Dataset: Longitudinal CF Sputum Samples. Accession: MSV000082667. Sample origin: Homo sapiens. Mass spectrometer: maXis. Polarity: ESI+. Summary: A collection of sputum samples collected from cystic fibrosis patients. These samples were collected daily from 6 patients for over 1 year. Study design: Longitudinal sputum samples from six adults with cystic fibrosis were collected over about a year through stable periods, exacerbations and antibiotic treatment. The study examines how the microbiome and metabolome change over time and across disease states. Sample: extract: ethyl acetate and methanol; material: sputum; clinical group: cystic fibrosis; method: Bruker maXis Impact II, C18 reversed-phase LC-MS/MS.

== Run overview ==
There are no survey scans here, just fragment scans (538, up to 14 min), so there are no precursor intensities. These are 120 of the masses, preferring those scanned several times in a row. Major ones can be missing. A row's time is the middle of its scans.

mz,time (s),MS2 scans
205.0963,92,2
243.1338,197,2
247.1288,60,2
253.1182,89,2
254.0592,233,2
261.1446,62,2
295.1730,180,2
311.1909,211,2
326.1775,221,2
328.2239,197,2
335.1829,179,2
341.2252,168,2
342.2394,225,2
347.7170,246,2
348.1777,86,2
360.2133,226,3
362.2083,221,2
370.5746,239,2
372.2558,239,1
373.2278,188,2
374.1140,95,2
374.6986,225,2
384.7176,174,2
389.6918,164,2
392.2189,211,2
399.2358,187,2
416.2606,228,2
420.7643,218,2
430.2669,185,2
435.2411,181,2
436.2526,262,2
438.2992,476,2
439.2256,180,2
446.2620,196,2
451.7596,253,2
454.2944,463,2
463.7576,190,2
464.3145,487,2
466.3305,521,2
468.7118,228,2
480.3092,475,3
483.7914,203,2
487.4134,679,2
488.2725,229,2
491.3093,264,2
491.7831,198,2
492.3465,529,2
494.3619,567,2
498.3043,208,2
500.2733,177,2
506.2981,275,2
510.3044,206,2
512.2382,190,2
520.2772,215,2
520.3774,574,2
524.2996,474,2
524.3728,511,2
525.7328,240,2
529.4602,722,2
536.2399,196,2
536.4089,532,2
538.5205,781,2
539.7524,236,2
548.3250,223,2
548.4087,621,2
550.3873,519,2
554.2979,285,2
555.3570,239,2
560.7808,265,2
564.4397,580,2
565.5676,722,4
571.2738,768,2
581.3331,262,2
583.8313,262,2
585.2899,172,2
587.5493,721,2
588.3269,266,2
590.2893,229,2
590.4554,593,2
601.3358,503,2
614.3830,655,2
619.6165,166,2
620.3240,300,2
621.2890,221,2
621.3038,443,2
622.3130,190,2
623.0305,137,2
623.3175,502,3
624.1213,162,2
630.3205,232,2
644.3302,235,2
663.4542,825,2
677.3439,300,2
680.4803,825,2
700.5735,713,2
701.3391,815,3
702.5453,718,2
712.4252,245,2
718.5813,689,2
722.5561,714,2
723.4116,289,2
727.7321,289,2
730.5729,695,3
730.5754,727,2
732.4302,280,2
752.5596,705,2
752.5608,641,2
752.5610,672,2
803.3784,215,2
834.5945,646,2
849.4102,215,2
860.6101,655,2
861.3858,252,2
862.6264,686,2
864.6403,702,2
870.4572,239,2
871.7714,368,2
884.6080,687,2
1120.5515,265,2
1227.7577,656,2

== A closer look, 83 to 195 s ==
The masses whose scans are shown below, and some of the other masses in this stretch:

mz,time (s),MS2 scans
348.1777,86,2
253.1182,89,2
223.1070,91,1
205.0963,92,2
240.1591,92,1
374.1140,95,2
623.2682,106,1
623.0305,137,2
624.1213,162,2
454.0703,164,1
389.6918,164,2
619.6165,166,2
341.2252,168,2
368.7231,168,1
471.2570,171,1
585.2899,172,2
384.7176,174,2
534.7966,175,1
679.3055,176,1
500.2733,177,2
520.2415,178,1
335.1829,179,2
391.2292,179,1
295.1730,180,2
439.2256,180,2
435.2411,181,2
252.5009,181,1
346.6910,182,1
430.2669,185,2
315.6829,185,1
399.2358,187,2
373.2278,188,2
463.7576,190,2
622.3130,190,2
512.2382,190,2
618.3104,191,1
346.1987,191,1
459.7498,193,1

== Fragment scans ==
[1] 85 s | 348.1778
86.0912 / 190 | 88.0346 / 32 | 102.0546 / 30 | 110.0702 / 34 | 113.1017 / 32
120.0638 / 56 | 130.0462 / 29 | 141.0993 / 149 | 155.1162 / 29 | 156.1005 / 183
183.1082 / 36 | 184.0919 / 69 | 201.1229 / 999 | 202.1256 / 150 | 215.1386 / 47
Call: C14H26N3O7+; most likely C14H25N3O7 as [M+H]+. No structure assigned. Confidence 0.98. Likely class: Polypeptides.
Fragment ions: 156.1005 C8H14NO2+ | 184.0919 C4H14N3O5+ | 201.1229 C9H17N2O3+ | 215.1386 C10H19N2O3+
Possible structures for C14H25N3O7 [M+H]+ (probability): Asp-Leu-Thr, CC(C)CC(NC(=O)C(N)CC(=O)O)C(=O)NC(C(=O)O)C(C)O (0.06) | Asp-Ile-Thr, CCC(C)C(NC(=O)C(N)CC(=O)O)C(=O)NC(C(=O)O)C(C)O (0.06) | none of these (0.88)

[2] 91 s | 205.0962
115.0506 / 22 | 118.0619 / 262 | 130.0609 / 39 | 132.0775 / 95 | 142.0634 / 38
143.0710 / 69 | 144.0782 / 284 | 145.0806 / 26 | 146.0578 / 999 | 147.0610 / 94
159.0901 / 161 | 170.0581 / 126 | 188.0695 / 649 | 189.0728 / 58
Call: Tryptophan, C11H12N2O2, [M+H]+, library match (level 2). SMILES NC(Cc1c[nH]c2ccccc12)C(=O)O.
Fragment ions: 115.0506 C4H7N2O2+ (C7H6 lost) | 188.0695 C11H10NO2+ (NH3 lost)

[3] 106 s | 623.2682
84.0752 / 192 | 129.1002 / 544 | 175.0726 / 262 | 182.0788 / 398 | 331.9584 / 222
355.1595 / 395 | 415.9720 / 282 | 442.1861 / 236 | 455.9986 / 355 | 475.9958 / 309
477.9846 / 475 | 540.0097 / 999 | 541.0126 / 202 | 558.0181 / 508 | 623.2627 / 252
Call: Ion formula probably C27H39N6O11+.

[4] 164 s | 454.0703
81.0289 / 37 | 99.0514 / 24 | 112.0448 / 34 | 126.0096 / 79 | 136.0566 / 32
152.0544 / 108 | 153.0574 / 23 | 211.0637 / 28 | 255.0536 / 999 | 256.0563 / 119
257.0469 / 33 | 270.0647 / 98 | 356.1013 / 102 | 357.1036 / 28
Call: Ion formula probably C13H20N5O9S2+. Confidence 0.61.
Fragment ions: 152.0544 C4H10NO5+ | 356.1013 C13H18N5O5S+ (H2O4S lost)
Possible structures for C13H19N5O9S2 [M+H]+ (probability): SQ 26, CC(NS(=O)(=O)O)C(NC(=O)C(=NOC(C)(C)C(=O)O)c1csc(N)n1)C(=O)O (0.49) | none of these (0.51)

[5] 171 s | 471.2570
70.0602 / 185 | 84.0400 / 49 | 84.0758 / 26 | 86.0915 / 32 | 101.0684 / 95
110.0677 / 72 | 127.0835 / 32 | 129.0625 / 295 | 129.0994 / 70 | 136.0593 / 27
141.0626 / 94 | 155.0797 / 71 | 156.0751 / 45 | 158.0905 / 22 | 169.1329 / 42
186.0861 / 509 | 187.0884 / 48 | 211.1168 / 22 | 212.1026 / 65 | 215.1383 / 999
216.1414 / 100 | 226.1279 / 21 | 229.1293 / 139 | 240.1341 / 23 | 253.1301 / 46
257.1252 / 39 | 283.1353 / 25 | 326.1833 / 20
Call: Ion formula probably C20H35N6O7+. Confidence 0.78.
Fragment ions: 169.1329 C9H17N2O+ | 186.0861 C7H12N3O3+ | 212.1026 C9H14N3O3+ | 215.1383 C10H19N2O3+ | 229.1293 C9H17N4O3+

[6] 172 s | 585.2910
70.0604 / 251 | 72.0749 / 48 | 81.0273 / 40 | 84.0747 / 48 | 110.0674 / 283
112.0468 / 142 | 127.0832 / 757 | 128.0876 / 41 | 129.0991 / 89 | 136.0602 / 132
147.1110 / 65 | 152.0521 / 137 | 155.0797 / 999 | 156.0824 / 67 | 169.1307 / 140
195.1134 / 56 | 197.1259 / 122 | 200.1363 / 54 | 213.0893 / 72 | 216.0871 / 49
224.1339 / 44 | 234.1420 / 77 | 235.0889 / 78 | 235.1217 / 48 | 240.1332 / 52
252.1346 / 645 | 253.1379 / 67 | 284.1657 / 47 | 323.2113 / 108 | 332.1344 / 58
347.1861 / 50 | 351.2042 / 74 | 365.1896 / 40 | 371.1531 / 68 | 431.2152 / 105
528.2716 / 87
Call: C25H41N6O10+; most likely C25H40N6O10 as [M+H]+. No structure assigned. Confidence 0.72.
Fragment ions: 136.0602 C4H10NO4+ | 155.0797 C5H9N5O+• | 195.1134 C10H15N2O2+ | 197.1259 C8H15N5O+• | 224.1339 C6H18N5O4+ | 235.1217 C16H15N2+ | 240.1332 C11H18N3O3+ | 252.1346 C12H18N3O3+ | 284.1657 C18H22NO2+ | 323.2113 C21H27N2O+
Possible structures for C25H40N6O10 [M+H]+ (probability): CC(C)C(NC(=O)C1CCCN1C(=O)C1CCCN1C(=O)CN)C(=O)NC(CO)C(=O)NC(CCC(=O)O)C(=O)O (in silico) (0.18) | none of these (0.82)

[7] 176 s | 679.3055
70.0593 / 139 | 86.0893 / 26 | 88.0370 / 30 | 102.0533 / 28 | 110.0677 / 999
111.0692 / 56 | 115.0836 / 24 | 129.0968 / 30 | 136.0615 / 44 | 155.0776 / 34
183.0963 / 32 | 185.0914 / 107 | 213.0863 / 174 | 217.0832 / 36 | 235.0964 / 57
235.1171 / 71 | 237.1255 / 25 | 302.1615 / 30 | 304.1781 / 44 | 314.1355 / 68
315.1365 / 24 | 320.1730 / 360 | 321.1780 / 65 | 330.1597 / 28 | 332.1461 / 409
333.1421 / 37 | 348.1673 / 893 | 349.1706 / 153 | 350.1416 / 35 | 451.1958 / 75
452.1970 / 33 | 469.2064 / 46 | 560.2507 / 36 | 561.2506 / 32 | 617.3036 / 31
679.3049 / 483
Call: Ion formula probably C29H43N8O11+. Confidence 0.65.
Fragment ions: 136.0615 C5H6N5+ | 185.0914 C8H13N2O3+ | 213.0863 C9H13N2O4+ | 679.3049 precursor
Possible structures for C29H42N8O11 [M+H]+ (probability): CC(C)C(NC(=O)C1CCC(=O)N1)C(=O)NC(Cc1cnc[nH]1)C(=O)N1CCCC1C(=O)NC(CC(=O)O)C(=O)NC(C(=O)O)C(C)O (in silico) (0.11) | none of these (0.89)

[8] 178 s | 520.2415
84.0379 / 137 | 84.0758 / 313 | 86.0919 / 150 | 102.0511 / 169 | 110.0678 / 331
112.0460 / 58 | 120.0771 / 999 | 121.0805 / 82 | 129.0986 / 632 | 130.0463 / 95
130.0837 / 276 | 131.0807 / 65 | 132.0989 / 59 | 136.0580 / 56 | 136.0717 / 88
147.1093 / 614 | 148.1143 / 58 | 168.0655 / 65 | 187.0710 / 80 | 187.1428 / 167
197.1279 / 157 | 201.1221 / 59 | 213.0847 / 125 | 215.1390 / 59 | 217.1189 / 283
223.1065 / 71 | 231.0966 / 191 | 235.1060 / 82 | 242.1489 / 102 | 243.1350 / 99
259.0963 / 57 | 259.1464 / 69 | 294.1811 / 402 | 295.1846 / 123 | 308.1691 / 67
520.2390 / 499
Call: Small ions: 168.0655 C8H10NO3+, 131.0807 C5H11N2O2+. No formula scored well. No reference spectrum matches.

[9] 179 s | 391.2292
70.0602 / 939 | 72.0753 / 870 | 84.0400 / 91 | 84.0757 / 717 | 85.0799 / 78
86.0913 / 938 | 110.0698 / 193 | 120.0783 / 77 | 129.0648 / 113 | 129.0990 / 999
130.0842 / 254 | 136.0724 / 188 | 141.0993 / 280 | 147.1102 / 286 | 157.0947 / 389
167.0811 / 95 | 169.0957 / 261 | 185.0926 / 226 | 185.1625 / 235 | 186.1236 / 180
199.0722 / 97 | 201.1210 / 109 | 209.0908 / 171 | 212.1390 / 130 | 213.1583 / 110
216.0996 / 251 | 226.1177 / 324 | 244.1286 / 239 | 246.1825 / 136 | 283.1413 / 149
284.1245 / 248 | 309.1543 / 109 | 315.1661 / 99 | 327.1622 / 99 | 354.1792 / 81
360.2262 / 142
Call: Small ions: 129.0648 C5H9N2O2+. No formula scored well. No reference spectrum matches.

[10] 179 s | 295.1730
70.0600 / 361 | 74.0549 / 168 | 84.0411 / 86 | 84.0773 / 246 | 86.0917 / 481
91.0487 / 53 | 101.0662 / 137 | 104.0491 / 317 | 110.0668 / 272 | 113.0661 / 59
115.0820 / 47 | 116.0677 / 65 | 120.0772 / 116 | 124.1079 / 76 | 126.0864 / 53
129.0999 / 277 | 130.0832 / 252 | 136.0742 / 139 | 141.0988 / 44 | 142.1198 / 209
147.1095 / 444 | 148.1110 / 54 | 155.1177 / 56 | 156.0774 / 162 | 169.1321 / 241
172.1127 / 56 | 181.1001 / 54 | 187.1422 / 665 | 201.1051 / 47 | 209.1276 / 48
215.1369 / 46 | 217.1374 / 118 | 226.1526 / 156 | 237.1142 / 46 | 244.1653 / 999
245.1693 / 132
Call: No formula scored well. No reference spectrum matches.

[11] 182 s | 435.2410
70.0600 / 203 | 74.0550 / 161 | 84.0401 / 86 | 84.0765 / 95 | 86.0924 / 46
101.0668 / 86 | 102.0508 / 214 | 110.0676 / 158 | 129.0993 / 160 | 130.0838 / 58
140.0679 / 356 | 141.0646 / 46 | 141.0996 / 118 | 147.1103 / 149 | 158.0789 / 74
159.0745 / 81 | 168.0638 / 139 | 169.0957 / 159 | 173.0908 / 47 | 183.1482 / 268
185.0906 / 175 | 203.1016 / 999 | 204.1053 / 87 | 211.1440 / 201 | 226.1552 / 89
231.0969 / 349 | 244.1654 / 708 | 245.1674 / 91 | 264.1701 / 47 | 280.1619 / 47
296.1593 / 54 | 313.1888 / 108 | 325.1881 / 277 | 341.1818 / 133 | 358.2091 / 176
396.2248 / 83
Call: Reads as magnesium adduct ion (MgC15H38N3O8Na+). Confidence 0.59.

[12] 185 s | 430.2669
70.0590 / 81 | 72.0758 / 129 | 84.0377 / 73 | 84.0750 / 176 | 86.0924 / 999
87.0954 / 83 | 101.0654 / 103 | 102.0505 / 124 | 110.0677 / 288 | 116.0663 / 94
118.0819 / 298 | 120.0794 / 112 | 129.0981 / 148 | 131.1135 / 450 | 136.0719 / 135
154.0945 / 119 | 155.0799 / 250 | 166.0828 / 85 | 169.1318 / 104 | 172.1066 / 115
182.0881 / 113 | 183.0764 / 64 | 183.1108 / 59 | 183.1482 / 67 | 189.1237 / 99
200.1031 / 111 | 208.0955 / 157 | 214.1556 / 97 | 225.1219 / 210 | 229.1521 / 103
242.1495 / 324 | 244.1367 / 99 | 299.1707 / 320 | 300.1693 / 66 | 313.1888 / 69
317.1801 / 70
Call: Ion formula probably C19H36N5O6+.

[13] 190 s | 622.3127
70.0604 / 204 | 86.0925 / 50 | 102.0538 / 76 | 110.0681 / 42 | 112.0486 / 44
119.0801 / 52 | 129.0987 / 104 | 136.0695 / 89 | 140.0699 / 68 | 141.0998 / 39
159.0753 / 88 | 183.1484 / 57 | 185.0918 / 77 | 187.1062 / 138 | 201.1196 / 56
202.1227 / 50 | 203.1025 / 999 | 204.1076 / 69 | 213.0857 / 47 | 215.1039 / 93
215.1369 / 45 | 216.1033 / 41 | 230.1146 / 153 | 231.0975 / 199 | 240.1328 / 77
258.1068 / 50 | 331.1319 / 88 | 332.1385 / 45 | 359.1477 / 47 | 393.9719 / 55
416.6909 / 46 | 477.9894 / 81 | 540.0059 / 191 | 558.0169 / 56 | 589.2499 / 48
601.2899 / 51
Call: Small ions: 159.0753 C6H11N2O3+, 102.0538 C4H8NO2+. No formula scored well. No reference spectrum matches.

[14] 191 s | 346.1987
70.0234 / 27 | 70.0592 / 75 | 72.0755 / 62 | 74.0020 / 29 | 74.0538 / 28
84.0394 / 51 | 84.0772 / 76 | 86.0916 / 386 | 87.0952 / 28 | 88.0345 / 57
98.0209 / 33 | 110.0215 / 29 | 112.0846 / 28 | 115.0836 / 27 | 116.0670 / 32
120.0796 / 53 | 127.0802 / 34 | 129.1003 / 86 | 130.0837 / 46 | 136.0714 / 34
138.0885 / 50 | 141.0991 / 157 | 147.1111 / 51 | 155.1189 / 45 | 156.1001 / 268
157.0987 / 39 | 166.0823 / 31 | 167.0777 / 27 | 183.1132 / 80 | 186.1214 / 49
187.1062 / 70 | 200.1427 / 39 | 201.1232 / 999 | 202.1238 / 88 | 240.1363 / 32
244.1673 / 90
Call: C15H28N3O6+; most likely C15H27N3O6 as [M+H]+. No structure assigned. Confidence 0.95.
Fragment ions: 183.1132 C9H15N2O2+ | 187.1062 C8H15N2O3+ | 201.1232 C9H17N2O3+
Possible structures for C15H27N3O6 [M+H]+ (probability): Asp-Ile-Val, CCC(C)C(NC(=O)C(N)CC(=O)O)C(=O)NC(C(=O)O)C(C)C (0.15) | Asp-Leu-Val, CC(C)CC(NC(=O)C(N)CC(=O)O)C(=O)NC(C(=O)O)C(C)C (0.12) | none of these (0.73)

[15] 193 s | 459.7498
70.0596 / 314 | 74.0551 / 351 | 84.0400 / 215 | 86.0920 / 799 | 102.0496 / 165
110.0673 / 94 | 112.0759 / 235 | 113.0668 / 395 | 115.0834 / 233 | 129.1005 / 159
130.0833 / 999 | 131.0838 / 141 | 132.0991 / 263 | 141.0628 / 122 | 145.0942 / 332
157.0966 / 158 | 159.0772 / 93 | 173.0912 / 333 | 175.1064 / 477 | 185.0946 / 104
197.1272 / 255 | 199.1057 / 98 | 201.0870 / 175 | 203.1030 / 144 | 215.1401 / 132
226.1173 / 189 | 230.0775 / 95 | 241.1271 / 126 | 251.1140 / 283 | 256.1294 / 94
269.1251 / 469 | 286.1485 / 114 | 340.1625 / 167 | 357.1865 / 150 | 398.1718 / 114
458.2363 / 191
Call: Small ions: 173.0912 C7H13N2O3+, 112.0759 C6H10NO+. No formula scored well. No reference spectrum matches.

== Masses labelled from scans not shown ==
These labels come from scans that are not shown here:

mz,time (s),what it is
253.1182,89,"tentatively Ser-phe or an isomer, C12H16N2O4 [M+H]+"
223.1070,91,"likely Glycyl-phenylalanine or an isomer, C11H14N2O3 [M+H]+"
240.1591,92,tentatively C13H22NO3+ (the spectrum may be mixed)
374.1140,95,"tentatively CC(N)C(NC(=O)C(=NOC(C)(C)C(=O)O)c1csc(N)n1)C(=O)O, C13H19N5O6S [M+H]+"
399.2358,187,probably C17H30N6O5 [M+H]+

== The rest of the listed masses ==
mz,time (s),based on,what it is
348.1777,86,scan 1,probably C14H25N3O7 [M+H]+
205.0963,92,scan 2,"putatively Tryptophan, C11H12N2O2 [M+H]+"
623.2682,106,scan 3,tentatively C27H39N6O11+
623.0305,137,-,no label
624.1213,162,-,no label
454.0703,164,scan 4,tentatively C13H20N5O9S2+
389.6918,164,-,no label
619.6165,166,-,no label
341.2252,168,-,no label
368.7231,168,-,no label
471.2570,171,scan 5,tentatively C20H35N6O7+
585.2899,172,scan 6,probably C25H40N6O10 [M+H]+
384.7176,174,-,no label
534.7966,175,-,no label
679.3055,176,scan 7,tentatively C29H43N8O11+
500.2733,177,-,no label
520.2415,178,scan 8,no label
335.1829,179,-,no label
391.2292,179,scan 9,no label
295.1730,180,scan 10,no label
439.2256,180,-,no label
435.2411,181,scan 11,probably a magnesium adduct ion
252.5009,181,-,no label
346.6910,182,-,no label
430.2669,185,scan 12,tentatively C19H36N5O6+
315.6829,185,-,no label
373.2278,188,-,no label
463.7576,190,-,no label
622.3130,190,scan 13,no label
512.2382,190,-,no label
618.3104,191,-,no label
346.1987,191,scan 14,probably C15H27N3O6 [M+H]+
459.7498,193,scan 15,no label